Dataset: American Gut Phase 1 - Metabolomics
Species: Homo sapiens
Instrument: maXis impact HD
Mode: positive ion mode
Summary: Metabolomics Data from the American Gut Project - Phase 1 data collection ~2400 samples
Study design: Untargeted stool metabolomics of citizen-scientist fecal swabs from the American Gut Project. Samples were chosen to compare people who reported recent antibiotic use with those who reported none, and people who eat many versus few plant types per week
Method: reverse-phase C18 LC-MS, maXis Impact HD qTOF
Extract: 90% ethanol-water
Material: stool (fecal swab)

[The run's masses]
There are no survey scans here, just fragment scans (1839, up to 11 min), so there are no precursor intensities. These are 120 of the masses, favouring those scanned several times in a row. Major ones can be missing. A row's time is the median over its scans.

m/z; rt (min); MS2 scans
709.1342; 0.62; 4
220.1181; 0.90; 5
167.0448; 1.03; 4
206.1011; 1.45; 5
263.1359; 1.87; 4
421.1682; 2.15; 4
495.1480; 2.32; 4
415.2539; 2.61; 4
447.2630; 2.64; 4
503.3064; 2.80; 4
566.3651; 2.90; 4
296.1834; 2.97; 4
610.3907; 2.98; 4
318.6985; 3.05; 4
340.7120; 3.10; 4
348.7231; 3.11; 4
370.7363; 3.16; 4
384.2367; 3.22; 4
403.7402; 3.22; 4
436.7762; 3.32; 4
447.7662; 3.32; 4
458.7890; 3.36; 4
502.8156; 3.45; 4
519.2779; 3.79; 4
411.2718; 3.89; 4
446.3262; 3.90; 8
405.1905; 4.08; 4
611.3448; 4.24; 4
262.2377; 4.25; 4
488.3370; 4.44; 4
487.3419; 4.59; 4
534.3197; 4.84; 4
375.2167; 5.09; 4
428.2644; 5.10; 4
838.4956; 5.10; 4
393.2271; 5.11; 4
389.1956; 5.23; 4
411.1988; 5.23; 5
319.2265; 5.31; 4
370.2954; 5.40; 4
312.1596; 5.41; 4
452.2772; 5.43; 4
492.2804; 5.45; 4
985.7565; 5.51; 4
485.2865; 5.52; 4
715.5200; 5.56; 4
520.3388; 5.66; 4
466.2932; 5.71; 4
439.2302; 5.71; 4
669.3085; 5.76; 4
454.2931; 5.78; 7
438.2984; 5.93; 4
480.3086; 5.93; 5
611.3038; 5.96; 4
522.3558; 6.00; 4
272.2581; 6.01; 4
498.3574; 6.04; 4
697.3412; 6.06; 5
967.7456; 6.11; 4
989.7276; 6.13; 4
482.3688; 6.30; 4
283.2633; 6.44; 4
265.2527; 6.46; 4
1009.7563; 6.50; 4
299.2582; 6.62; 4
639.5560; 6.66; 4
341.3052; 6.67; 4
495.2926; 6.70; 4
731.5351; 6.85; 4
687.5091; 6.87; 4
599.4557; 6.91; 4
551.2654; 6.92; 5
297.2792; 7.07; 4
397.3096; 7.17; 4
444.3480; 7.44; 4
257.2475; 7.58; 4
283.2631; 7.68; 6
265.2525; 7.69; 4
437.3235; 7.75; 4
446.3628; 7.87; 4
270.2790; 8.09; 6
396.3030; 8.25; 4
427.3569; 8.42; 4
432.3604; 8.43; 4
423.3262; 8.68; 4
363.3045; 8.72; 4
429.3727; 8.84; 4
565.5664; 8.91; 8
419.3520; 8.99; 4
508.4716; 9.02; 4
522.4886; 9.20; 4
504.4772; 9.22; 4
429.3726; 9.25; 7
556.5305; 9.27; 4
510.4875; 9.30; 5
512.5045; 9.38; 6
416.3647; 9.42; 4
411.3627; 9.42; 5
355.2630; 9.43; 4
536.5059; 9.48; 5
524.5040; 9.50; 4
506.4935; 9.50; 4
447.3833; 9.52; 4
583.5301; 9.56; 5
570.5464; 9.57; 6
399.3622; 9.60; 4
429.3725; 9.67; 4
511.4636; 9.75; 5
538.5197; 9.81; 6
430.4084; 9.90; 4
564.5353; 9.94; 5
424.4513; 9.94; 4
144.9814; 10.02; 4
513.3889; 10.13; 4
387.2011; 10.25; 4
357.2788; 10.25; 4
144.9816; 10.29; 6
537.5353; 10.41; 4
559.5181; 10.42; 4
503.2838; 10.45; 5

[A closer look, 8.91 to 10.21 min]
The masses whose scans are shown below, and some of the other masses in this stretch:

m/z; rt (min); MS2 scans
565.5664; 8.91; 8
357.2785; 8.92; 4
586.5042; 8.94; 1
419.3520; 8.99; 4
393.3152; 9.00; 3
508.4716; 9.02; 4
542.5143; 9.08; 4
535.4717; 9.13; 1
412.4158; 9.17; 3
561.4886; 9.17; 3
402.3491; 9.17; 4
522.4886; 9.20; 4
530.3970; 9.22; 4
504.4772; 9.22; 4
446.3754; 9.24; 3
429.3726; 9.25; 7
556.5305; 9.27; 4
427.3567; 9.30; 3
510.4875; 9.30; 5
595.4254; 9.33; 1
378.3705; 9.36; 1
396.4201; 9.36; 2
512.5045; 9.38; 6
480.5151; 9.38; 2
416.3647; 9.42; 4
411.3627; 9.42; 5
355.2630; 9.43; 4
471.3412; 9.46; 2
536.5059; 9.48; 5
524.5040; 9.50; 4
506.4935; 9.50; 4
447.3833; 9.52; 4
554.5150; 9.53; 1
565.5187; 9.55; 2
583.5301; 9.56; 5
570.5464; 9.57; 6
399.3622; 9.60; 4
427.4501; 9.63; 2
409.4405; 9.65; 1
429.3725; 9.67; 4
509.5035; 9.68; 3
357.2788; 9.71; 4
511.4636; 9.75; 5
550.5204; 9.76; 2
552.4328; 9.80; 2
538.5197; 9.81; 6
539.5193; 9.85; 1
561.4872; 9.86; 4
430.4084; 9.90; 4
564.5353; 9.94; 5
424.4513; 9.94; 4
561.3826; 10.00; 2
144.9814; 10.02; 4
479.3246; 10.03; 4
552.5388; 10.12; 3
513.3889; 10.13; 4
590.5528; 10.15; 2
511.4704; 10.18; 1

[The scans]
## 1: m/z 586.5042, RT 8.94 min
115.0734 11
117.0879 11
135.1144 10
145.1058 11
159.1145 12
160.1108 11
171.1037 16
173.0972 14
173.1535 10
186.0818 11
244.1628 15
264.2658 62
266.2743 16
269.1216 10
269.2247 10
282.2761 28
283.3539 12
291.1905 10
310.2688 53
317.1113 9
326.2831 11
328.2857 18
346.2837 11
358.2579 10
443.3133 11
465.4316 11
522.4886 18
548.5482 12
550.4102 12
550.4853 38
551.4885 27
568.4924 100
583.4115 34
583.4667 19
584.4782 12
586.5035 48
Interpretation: Ion formula probably C34H68NO6+.

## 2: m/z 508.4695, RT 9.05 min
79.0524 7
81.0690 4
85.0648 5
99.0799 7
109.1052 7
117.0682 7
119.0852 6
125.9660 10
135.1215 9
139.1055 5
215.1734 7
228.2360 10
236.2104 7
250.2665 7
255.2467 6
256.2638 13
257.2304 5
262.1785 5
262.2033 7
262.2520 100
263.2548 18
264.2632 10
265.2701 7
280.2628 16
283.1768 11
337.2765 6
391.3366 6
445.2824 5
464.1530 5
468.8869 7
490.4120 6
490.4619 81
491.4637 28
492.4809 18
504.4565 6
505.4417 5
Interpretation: C32H62NO3+; most likely C32H61NO3 as [M+H]+. No structure assigned.
Peak formulas, by exact mass: 81.0690 C6H9+; 85.0648 C5H9O+; 99.0799 C6H11O+; 119.0852 C9H11+; 256.2638 C16H34NO+; 262.2520 C18H32N+; 280.2628 C18H34NO+; 490.4619 C32H60NO2+

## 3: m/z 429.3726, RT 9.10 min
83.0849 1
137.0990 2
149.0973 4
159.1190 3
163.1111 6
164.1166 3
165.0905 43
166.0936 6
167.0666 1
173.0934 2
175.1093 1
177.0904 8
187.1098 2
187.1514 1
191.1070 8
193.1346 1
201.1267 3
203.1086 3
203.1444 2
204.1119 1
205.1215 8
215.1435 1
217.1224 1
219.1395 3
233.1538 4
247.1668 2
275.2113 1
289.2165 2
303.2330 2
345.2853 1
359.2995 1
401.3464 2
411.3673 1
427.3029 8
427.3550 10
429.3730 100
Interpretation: The ion is C29H49O2+.
Peak formulas, by exact mass: 163.1111 C11H15O+; 165.0905 C10H13O2+; 177.0904 C11H13O2+; 191.1070 C12H15O2+; 201.1267 C14H17O+; 205.1215 C13H17O2+; 233.1538 C15H21O2+; 303.2330 C20H31O2+; 429.3730 C29H49O2+ precursor

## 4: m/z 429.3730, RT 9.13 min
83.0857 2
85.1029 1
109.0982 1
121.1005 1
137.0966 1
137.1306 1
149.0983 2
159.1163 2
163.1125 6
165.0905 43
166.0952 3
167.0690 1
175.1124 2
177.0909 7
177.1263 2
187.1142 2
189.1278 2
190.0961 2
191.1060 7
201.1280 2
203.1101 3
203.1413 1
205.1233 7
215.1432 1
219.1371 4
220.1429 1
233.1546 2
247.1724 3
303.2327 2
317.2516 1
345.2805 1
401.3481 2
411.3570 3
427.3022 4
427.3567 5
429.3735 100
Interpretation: The ion is C29H49O2+. Class: Prenol lipids.
Peak formulas, by exact mass: 159.1163 C12H15+; 163.1125 C11H15O+; 165.0905 C10H13O2+; 175.1124 C12H15O+; 177.0909 C11H13O2+; 177.1263 C12H17O+; 191.1060 C12H15O2+; 201.1280 C14H17O+; 205.1233 C13H17O2+; 219.1371 C14H19O2+; 303.2327 C20H31O2+; 429.3735 C29H49O2+ precursor
Structure candidates, most likely first: Cc1c(C)c2c(c(C)c1O)C=CC(C)(CCCC(C)CCCC(C)CCCC(C)C)O2 as [M+H]+ 0.12; Tocopherylquinone, CC1=C(C)C(=O)C(CCC(C)(O)CCCC(C)CCCC(C)CCCC(C)C)=C(C)C1=O as [M+H-H2O]+ 0.09; Cc1c(C)c2c(c(C)c1O)CCC(C)(CCCC(C)CCCC(C)CCCC(C)(C)O)O2 as [M+H-H2O]+ 0.04; 13-hydroxy-alpha-tocopherol, Cc1c(C)c2c(c(C)c1O)CCC(C)(CCCC(C)CCCC(C)CCCC(C)CO)O2 as [M+H-H2O]+ 0.03; other 0.72

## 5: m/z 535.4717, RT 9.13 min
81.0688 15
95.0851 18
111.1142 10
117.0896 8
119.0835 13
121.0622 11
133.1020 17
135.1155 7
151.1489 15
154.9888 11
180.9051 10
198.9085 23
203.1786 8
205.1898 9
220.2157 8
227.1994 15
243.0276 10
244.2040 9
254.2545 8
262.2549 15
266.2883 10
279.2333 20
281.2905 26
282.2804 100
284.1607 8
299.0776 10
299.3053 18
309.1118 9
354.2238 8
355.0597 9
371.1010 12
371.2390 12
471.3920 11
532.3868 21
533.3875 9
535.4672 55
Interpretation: Fragments with one fitting formula: 151.1489 C11H19+, 133.1020 C10H13+, 95.0851 C7H11+.

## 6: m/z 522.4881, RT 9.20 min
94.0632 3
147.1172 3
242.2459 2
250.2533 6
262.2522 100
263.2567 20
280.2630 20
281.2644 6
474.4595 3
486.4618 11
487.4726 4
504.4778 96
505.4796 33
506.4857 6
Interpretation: Tentatively the lipid Cer 33:2;O2 (C33H63NO3, [M+H]+).
Peak formulas, by exact mass: 250.2533 C17H32N+; 262.2522 C18H32N+; 280.2630 C18H34NO+; 504.4778 C33H62NO2+

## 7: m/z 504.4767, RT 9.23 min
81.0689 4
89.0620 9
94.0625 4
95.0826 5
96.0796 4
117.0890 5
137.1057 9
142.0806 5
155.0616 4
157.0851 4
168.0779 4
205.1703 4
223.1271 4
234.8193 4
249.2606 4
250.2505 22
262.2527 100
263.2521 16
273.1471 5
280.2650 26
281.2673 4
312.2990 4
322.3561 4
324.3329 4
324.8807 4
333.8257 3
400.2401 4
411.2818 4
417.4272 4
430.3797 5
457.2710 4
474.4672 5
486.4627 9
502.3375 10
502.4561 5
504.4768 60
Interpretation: Appears at about the same time as scan 6, and the two masses fit one molecule, C33H63NO3, as [M+H]+ there and [M+H-H2O]+ here. So this ion is probably C33H62NO2+.
Peak formulas, by exact mass: 262.2527 C18H32N+; 280.2650 C18H34NO+; 474.4672 C32H60NO+; 504.4768 C33H62NO2+ precursor

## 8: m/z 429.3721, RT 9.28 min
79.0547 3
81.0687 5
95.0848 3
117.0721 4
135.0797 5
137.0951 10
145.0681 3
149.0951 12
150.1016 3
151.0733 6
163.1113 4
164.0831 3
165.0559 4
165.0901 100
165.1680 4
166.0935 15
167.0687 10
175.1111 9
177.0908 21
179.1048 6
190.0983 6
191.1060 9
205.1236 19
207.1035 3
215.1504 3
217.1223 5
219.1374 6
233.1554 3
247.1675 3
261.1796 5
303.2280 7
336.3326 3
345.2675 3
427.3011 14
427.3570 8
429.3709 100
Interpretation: The ion is C29H49O2+.
Peak formulas, by exact mass: 135.0797 C9H11O+; 137.0951 C9H13O+; 149.0951 C10H13O+; 163.1113 C11H15O+; 165.0901 C10H13O2+; 175.1111 C12H15O+; 177.0908 C11H13O2+; 191.1060 C12H15O2+; 217.1223 C14H17O2+; 219.1374 C14H19O2+; 429.3709 C29H49O2+ precursor

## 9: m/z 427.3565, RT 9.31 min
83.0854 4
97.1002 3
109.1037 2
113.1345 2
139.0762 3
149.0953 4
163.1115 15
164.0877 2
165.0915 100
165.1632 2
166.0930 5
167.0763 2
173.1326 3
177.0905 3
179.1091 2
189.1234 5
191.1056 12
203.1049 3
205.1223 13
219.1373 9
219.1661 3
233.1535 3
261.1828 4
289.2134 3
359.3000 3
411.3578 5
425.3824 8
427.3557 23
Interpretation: The ion is C29H47O2+. Class: Prenol lipids.
Peak formulas, by exact mass: 163.1115 C11H15O+; 165.0915 C10H13O2+; 191.1056 C12H15O2+; 205.1223 C13H17O2+; 219.1373 C14H19O2+; 427.3557 C29H47O2+ precursor
Structure candidates for C29H46O2 [M+H]+, most likely first: CC(C)=CCCC(C)=CCCC(C)CCCC1(C)CCc2c(C)c(O)c(C)c(C)c2O1 0.49; CC(C)=CCCC(C)=CCCC(C)=CCCC(C)CCc1c(C)c(O)c(C)c(C)c1O 0.03; other 0.48

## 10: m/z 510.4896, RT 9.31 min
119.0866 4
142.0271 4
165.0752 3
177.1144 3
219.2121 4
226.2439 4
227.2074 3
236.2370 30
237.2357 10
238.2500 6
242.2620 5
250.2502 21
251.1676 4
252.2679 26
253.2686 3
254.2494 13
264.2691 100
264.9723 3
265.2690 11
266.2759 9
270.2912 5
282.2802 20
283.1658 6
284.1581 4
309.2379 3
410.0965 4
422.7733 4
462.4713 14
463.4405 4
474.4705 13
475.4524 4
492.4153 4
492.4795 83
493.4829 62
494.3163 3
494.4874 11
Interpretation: Level 3: Cer 32:1;O2 | C32H63NO3 | [M+H]+. Only the total of carbons and double bonds is known.
Peak formulas, by exact mass: 236.2370 C16H30N+; 252.2679 C17H34N+; 264.2691 C18H34N+; 282.2802 C18H36NO+; 475.4524 C32H59O2+; 492.4795 C32H62NO2+

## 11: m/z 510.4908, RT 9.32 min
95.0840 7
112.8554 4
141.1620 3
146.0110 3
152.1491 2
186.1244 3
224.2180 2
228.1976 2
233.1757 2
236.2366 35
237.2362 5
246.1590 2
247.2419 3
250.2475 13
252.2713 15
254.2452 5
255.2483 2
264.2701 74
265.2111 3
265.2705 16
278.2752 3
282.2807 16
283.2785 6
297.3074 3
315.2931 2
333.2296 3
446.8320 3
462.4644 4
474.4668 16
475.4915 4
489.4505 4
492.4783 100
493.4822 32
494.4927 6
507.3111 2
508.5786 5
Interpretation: Lipid: Cer 32:1;O2 (C32H63NO3, [M+H]+).
Peak formulas, by exact mass: 236.2366 C16H30N+; 282.2807 C18H36NO+; 474.4668 C32H60NO+; 492.4783 C32H62NO2+

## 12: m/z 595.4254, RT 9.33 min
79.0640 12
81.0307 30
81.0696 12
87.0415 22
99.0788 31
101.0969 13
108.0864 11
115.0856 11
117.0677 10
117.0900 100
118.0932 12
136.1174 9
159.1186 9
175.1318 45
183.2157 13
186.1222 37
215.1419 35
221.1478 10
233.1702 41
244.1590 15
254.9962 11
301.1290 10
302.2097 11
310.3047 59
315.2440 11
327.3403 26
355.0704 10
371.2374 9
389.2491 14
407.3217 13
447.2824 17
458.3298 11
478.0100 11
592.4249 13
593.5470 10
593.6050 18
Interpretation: Fragments with one fitting formula: 115.0856 C5H11N2O+, 101.0969 C6H13O+, 81.0696 C6H9+.

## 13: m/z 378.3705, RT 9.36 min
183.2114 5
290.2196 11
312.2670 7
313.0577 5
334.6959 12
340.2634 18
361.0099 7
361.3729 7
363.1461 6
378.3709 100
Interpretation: Ion formula probably C25H48NO+. This scan alone may not settle the call.

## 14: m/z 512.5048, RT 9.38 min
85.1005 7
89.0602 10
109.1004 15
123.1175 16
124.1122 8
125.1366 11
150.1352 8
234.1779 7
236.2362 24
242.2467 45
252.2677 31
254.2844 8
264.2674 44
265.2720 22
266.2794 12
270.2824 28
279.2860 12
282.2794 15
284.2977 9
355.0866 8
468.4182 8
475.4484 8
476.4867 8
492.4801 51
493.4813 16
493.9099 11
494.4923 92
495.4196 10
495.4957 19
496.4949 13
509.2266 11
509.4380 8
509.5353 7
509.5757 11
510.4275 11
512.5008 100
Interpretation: C32H66NO3+; most likely C32H65NO3 as [M+H]+. No structure assigned. Class: Sphingolipids.
Peak formulas, by exact mass: 85.1005 C6H13+; 109.1004 C8H13+; 123.1175 C9H15+; 124.1122 C8H14N+; 236.2362 C16H30N+; 242.2467 C15H32NO+; 252.2677 C17H34N+; 254.2844 C17H36N+; 264.2674 C18H34N+; 282.2794 C18H36NO+; 494.4923 C32H64NO2+; 512.5008 C32H66NO3+ precursor

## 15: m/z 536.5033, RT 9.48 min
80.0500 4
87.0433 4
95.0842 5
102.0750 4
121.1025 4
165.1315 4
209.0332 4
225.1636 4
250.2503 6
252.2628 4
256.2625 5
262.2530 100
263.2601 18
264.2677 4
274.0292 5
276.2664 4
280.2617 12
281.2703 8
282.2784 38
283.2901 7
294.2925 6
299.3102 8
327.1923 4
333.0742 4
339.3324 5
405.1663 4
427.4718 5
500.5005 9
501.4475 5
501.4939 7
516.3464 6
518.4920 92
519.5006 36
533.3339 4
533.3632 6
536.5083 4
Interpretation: The ion is C34H66NO3+. Class: Sphingolipids.
Peak formulas, by exact mass: 87.0433 C4H7O2+; 256.2625 C16H34NO+; 262.2530 C18H32N+; 280.2617 C18H34NO+; 282.2784 C18H36NO+; 518.4920 C34H64NO2+; 536.5083 C34H66NO3+ precursor

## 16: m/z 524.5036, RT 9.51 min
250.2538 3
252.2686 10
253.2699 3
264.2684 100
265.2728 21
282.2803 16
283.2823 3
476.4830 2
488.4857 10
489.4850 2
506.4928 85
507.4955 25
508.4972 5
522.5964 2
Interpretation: Level 3: Cer 18:1;O2/15:0 | C33H65NO3 | [M+H]+. Double-bond positions are not determined.
Peak formulas, by exact mass: 252.2686 C17H34N+; 264.2684 C18H34N+; 282.2803 C18H36NO+; 506.4928 C33H64NO2+

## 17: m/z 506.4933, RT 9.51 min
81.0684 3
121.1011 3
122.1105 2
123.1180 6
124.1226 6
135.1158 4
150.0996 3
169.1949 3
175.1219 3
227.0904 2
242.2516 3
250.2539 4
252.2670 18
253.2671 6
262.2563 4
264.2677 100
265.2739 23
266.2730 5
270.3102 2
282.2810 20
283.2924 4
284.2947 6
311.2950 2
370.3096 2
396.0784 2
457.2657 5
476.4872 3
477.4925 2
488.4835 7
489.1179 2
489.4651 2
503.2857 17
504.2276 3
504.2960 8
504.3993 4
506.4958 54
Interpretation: Elutes with scan 16, and together they fit one molecule, C33H65NO3, as [M+H]+ there and [M+H-H2O]+ here. The ion is then C33H64NO2+.
Peak formulas, by exact mass: 135.1158 C10H15+; 250.2539 C17H32N+; 252.2670 C17H34N+; 264.2677 C18H34N+; 284.2947 C18H38NO+; 488.4835 C33H62NO+; 506.4958 C33H64NO2+ precursor

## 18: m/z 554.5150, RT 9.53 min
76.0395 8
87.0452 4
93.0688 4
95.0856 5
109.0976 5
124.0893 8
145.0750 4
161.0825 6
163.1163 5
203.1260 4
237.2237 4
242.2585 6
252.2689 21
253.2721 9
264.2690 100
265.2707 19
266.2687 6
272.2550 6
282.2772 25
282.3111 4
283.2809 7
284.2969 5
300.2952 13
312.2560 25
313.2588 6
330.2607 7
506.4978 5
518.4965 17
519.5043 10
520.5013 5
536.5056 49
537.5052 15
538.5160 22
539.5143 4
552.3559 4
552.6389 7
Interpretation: Tentatively the lipid Cer 34:1;O3 (C34H67NO4, [M+H]+). This scan alone may not settle the call.
Peak formulas, by exact mass: 76.0395 C2H6NO2+; 95.0856 C7H11+; 252.2689 C17H34N+; 264.2690 C18H34N+; 282.2772 C18H36NO+; 536.5056 C34H66NO3+

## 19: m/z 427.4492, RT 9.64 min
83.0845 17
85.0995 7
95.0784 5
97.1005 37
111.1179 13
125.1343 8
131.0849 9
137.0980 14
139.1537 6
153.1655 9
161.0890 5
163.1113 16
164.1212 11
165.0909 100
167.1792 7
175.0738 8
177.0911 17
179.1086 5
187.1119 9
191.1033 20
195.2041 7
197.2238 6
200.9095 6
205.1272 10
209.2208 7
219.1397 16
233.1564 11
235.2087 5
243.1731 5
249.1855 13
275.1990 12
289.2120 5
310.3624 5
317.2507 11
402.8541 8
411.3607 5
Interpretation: Fragments with one fitting formula: 167.1792 C12H23+, 131.0849 C10H11+, 97.1005 C7H13+, 83.0845 C6H11+. Formula candidates: C28H59O2+ 0.35.

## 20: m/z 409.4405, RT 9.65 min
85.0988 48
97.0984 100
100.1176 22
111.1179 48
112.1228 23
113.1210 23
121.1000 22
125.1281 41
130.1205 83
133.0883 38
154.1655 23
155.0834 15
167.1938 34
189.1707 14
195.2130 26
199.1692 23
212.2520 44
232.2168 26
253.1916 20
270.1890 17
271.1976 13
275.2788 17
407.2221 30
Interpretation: Ion formula probably C28H57O+. Much of the strong signal is not assigned to this ion.

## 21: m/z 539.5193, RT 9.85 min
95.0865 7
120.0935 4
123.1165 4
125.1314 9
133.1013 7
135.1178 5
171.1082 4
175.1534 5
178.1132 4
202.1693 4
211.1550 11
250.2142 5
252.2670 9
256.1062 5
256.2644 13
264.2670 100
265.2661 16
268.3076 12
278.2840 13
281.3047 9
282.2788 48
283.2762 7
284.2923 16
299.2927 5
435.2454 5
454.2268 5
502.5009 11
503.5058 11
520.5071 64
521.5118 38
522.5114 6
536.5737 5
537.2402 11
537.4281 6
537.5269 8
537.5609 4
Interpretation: Ion formula probably C34H68NO3+. What was isolated is the M+1 isotope of that ion.

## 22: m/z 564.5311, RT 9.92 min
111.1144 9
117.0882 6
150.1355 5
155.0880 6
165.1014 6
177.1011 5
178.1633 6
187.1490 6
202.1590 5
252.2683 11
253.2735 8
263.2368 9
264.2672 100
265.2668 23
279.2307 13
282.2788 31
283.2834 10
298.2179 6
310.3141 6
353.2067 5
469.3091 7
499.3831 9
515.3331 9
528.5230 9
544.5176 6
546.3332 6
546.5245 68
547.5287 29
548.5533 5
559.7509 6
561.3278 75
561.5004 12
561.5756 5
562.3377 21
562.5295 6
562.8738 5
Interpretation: C36H70NO3+; most likely C36H69NO3 as [M+H]+. No structure assigned. Class: Sphingolipids.
Peak formulas, by exact mass: 187.1490 C14H19+; 202.1590 C14H20N+; 252.2683 C17H34N+; 263.2368 C18H31O+; 264.2672 C18H34N+; 279.2307 C18H31O2+; 282.2788 C18H36NO+; 546.5245 C36H68NO2+

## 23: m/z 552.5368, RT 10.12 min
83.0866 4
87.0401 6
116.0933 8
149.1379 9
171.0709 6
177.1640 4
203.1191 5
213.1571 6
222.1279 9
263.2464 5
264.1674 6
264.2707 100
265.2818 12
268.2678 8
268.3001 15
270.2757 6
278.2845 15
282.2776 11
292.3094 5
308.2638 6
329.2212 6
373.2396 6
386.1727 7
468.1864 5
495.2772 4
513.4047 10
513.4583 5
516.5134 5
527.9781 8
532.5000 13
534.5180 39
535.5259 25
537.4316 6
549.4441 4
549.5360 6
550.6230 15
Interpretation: Fragments are those of a ceramide. Mass fits Cer 18:1;O2/17:0, C35H69NO3, as [M+H]+.
Peak formulas, by exact mass: 177.1640 C13H21+; 268.3001 C18H38N+; 278.2845 C19H36N+; 282.2776 C18H36NO+; 516.5134 C35H66NO+

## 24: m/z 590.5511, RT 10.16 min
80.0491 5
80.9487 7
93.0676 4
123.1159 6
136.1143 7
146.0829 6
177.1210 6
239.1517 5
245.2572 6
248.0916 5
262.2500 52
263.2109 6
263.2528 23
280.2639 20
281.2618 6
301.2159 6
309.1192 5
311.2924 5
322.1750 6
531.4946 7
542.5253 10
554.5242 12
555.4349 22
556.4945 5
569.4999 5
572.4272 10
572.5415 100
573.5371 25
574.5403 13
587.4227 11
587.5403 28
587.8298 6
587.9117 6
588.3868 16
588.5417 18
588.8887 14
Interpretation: Ion formula probably C38H72NO3+. Much of the strong signal is not assigned to this ion.

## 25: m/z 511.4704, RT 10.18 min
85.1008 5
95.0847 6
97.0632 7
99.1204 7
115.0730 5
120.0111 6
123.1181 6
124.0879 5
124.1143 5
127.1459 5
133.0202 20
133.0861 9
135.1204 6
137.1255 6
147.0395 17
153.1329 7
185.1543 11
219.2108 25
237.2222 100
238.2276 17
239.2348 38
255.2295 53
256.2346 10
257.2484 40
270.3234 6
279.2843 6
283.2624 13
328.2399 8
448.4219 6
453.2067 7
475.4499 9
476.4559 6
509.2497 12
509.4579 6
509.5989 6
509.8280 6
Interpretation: The ion is C32H63O4+. Class: Fatty Acyls.
Peak formulas, by exact mass: 85.1008 C6H13+; 95.0847 C7H11+; 185.1543 C11H21O2+; 219.2108 C16H27+; 237.2222 C16H29O+; 257.2484 C16H33O2+; 283.2624 C18H35O2+; 475.4499 C32H59O2+

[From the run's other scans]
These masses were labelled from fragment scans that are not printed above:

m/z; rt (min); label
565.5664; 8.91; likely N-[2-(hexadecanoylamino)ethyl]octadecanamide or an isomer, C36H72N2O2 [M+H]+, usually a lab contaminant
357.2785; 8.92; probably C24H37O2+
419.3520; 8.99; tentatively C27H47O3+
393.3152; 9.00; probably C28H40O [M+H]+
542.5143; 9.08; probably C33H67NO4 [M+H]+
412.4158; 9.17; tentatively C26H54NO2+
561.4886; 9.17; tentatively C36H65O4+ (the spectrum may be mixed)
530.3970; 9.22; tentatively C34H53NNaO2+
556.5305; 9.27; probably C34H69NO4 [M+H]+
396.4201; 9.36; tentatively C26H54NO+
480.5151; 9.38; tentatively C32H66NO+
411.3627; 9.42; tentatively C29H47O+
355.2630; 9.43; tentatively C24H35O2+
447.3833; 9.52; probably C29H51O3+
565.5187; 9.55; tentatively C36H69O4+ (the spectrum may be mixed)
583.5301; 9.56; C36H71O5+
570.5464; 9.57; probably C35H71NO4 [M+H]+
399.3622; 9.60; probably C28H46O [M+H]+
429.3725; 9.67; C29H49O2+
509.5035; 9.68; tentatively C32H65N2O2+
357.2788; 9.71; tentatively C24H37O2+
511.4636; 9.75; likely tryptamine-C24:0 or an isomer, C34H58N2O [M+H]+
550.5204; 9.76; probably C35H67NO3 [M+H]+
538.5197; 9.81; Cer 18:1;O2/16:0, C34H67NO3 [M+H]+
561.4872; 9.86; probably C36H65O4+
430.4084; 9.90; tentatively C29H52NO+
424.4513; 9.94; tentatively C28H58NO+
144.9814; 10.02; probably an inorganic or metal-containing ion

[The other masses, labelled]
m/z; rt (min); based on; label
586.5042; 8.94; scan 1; tentatively C34H68NO6+
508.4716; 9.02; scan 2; probably C32H61NO3 [M+H]+
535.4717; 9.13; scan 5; unlabelled
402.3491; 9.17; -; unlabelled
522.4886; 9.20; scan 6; tentatively Cer 33:2;O2, C33H63NO3 [M+H]+
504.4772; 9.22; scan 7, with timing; probably [M+H-H2O]+ of the molecule that gives 522.4886 (tentatively Cer 33:2;O2)
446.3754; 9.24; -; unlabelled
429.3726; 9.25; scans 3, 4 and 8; C29H49O2+
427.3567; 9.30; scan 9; C29H47O2+
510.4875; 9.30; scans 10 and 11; Cer 32:1;O2, C32H63NO3 [M+H]+
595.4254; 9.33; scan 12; unlabelled
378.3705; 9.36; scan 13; tentatively C25H48NO+
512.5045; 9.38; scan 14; probably C32H65NO3 [M+H]+
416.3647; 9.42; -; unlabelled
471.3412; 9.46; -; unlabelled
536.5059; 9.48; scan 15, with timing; probably [M+H-H2O]+ of the molecule that gives 554.5150 (tentatively Cer 34:1;O3)
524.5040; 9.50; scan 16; Cer 18:1;O2/15:0, C33H65NO3 [M+H]+
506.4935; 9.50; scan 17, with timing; probably [M+H-H2O]+ of the molecule that gives 524.5040 (Cer 18:1;O2/15:0)
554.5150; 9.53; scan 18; tentatively Cer 34:1;O3, C34H67NO4 [M+H]+
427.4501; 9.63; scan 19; unlabelled
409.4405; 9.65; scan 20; tentatively C28H57O+ (the spectrum may be mixed)
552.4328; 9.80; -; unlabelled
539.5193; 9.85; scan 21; perhaps an isotope peak of C34H68NO3+
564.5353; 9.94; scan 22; probably C36H69NO3 [M+H]+
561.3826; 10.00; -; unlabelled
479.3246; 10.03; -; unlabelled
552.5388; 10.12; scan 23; Cer 18:1;O2/17:0, C35H69NO3 [M+H]+
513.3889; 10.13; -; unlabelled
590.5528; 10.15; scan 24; tentatively C38H72NO3+ (the spectrum may be mixed)
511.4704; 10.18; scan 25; C32H63O4+

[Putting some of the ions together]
- At 9.20 min, 2 masses probably come from one molecule, tentatively Cer 33:2;O2 (C33H63NO3): 522.4886 [M+H]+ and 504.4772 [M+H-H2O]+.
- At 9.50 min, 2 masses probably come from one molecule, Cer 18:1;O2/15:0 (C33H65NO3): 524.5040 [M+H]+ and 506.4935 [M+H-H2O]+.
- At 9.53 min, 2 masses probably come from one molecule, tentatively Cer 34:1;O3 (C34H67NO4): 554.5150 [M+H]+ and 536.5059 [M+H-H2O]+.